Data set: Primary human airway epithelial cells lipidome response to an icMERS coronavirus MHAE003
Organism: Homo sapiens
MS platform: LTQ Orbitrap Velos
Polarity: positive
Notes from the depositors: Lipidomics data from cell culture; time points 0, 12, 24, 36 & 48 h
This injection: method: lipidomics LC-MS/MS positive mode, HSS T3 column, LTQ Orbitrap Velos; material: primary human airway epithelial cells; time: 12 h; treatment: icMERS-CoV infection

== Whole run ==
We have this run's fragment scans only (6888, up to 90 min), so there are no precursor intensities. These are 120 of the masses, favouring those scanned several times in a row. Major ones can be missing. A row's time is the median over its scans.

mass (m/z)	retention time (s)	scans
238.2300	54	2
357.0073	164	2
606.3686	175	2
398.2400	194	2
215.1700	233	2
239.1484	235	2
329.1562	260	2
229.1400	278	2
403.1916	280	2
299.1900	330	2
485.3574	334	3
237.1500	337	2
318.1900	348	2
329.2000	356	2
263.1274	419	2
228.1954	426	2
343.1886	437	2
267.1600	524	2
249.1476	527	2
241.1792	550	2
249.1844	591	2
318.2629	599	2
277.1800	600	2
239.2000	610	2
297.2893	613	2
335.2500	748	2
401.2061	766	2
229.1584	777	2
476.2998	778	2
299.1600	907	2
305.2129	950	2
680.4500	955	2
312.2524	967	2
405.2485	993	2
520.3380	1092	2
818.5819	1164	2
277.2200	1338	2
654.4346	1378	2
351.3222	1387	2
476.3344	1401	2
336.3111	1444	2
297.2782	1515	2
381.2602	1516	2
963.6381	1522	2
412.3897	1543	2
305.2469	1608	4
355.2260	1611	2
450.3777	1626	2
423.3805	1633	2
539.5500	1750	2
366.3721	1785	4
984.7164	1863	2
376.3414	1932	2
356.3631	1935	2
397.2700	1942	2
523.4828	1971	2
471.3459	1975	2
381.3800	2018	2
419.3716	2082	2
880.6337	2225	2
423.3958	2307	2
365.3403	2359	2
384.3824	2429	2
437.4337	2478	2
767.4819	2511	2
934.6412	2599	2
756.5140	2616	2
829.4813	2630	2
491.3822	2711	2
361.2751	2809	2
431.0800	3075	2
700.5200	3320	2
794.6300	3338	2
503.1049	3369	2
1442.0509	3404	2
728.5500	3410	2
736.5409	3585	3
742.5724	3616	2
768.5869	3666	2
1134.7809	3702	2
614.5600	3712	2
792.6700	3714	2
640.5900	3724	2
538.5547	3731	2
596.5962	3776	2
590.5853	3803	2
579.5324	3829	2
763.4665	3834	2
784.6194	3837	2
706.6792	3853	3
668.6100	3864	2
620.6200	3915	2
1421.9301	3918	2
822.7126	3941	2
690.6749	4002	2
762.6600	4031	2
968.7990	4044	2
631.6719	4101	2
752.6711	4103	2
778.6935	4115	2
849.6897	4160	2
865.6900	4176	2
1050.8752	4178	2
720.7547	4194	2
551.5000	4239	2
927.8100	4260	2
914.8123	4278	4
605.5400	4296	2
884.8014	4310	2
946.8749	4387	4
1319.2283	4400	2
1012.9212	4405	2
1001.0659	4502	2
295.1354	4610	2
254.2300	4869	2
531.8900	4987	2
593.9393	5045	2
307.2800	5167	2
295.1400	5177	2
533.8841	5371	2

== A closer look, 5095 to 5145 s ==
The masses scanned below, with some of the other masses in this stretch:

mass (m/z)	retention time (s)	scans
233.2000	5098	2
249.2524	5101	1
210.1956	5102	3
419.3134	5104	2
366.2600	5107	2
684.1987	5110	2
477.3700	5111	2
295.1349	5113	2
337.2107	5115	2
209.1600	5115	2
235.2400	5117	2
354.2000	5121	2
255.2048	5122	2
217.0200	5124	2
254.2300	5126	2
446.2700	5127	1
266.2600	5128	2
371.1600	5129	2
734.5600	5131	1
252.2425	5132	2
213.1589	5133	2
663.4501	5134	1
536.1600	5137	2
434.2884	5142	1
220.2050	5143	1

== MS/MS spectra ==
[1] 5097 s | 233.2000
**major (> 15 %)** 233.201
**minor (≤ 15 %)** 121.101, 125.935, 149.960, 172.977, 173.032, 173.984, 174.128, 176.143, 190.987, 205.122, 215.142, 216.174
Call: Precursor loses NH3 to 216.174. Fragments with one fitting formula: 174.128 C12H16N+, 121.101 C9H13+.

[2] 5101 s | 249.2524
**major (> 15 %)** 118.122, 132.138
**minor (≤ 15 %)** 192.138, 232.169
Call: Fragments with one fitting formula: 132.138 C7H18NO+, 118.122 C6H16NO+.

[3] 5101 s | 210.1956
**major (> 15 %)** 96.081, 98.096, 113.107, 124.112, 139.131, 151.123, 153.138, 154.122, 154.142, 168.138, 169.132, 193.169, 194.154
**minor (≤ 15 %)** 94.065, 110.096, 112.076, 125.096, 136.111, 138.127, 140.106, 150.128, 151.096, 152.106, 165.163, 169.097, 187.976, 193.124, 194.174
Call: C12H24N3+; most likely C12H23N3 as [M+H]+. No structure assigned. A better scan would help confirm this.

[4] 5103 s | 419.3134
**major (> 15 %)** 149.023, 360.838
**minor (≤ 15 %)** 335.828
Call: C26H43O4+; most likely C26H42O4 as [M+H]+. No structure assigned. Some main peaks are unassigned, so the spectrum may be mixed.

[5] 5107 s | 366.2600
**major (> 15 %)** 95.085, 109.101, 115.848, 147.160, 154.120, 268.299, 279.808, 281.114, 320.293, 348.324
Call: Fragments with one fitting formula: 147.160 C6H19N4+, 109.101 C8H13+, 95.085 C7H11+.

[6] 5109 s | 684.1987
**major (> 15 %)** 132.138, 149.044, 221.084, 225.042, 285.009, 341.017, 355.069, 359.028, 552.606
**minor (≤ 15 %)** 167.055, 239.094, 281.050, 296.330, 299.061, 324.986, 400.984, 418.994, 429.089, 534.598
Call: Reads as siloxane background ion.

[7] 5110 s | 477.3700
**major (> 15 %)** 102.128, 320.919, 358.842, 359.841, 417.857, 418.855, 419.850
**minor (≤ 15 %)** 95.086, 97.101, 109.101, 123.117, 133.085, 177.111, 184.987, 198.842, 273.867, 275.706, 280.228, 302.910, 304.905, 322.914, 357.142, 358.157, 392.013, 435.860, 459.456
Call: Fragments with one fitting formula: 123.117 C9H15+, 109.101 C8H13+, 102.128 C6H16N+, 97.101 C7H13+, 95.086 C7H11+.

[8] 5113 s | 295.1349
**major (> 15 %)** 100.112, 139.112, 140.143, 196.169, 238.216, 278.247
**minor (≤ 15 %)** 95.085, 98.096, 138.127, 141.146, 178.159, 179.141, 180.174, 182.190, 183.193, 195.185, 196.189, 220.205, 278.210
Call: Fragments with one fitting formula: 95.085 C7H11+.

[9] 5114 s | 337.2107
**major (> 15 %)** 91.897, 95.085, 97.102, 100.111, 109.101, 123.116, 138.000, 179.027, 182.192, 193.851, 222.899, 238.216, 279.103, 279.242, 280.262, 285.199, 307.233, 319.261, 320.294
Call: Fragments with one fitting formula: 123.116 C9H15+, 109.101 C8H13+, 100.111 C6H14N+, 97.102 C7H13+, 95.085 C7H11+.

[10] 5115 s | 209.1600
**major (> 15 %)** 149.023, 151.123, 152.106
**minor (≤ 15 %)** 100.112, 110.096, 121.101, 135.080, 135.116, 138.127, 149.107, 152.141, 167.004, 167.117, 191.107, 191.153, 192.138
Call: Unassigned.

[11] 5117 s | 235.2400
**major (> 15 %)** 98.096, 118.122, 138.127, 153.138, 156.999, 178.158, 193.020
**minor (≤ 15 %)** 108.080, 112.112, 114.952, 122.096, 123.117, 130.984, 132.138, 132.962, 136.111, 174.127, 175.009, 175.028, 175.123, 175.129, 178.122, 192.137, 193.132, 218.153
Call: Possibly a dimer of the ion at 118.122.

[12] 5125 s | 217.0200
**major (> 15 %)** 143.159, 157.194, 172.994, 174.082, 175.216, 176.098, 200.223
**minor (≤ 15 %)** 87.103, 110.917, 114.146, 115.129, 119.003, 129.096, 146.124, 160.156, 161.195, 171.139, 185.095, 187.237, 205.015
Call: No confident match or formula.

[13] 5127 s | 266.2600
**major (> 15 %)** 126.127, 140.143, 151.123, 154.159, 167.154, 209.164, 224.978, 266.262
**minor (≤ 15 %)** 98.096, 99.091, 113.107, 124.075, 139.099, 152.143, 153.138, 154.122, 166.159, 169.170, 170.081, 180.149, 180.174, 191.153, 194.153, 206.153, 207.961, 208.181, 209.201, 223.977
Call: Fragments with one fitting formula: 167.154 C10H19N2+, 154.159 C10H20N+, 151.123 C9H15N2+, 140.143 C9H18N+, 126.127 C8H16N+.

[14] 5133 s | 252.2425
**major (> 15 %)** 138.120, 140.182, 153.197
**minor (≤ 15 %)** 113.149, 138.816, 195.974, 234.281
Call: The ion is C15H30N3+. A better scan would help confirm this. Some main peaks are unassigned, so the spectrum may be mixed.

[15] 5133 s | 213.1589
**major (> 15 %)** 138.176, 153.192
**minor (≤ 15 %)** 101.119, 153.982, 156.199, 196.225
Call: Best ion formula, uncertain: C11H21N2O2+. Some main peaks are unassigned, so the spectrum may be mixed.

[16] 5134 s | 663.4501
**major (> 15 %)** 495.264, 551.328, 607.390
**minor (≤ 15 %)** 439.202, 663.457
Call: Peaks explained: 551.328 C34H48O4P+, 495.264 C30H40O4P+. Likely Tris(2,4-di-tert-butylphenyl)phosphate, CC(C)(C)c1ccc(OP(=O)(Oc2ccc(C(C)(C)C)cc2C(C)(C)C)Oc2ccc(C(C)(C)C)cc2C(C)(C)C)c(C(C)(C)C)c1 (C42H63O4P, [M+H]+). Class: Organic phosphoric acids and derivatives.
Chance of each structure for C42H63O4P [M+H]+:
- Tris(2,4-di-tert-butylphenyl)phosphate, CC(C)(C)c1ccc(OP(=O)(Oc2ccc(C(C)(C)C)cc2C(C)(C)C)Oc2ccc(C(C)(C)C)cc2C(C)(C)C)c(C(C)(C)C)c1: 0.80
- tris(3,5-ditert-butylphenyl) phosphate, CC(C)(C)c1cc(OP(=O)(Oc2cc(C(C)(C)C)cc(C(C)(C)C)c2)Oc2cc(C(C)(C)C)cc(C(C)(C)C)c2)cc(C(C)(C)C)c1: 0.04
- something else: 0.16

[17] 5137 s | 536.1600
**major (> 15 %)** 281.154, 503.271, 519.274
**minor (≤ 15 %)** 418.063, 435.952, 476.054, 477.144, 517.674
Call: Reads as siloxane background ion. A better scan would help confirm this.

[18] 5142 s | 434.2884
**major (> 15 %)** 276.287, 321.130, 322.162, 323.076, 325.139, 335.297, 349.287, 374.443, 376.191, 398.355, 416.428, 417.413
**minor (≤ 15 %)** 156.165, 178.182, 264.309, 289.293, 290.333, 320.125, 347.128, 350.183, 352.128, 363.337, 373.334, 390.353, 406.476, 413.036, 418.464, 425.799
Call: Best ion formula, uncertain: C25H40NO5+. Some main peaks are unassigned, so the spectrum may be mixed.

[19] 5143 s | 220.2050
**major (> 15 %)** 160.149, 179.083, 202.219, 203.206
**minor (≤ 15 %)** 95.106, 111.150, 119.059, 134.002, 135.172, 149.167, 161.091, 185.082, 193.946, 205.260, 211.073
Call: Best ion formula, uncertain: C15H26N+. A better scan would help confirm this. Some main peaks are unassigned, so the spectrum may be mixed.

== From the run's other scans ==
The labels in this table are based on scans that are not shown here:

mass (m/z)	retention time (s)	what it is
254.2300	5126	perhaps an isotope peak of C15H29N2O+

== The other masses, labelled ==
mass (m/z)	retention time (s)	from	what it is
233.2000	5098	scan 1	not assigned
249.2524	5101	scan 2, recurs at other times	not assigned (perhaps background, or a peak's tail)
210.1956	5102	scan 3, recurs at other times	probably C12H23N3 [M+H]+ (perhaps background, or a peak's tail)
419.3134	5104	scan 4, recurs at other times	probably C26H42O4 [M+H]+ (the spectrum may be mixed) (perhaps background, or a peak's tail)
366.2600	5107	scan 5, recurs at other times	not assigned (perhaps background, or a peak's tail)
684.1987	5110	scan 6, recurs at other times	probably a siloxane background ion (perhaps background, or a peak's tail)
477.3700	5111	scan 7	not assigned
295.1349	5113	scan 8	not assigned
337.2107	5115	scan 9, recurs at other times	not assigned (perhaps background, or a peak's tail)
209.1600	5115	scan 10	not assigned
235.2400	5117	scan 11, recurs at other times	not assigned (perhaps background, or a peak's tail)
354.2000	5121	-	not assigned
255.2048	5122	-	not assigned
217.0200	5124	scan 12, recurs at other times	not assigned (perhaps background, or a peak's tail)
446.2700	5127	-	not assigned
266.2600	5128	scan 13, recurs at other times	not assigned (perhaps background, or a peak's tail)
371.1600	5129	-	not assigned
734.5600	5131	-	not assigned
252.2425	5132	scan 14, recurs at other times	probably C15H30N3+ (the spectrum may be mixed) (perhaps background, or a peak's tail)
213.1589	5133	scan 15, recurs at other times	tentatively C11H21N2O2+ (the spectrum may be mixed) (perhaps background, or a peak's tail)
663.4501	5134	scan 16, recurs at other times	likely Tris(2,4-di-tert-butylphenyl)phosphate, C42H63O4P [M+H]+, usually a lab contaminant (perhaps background, or a peak's tail)
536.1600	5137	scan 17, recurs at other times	probably a siloxane background ion (perhaps background, or a peak's tail)
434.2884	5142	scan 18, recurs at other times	tentatively C25H40NO5+ (the spectrum may be mixed) (perhaps background, or a peak's tail)
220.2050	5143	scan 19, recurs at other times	tentatively C15H26N+ (the spectrum may be mixed) (perhaps background, or a peak's tail)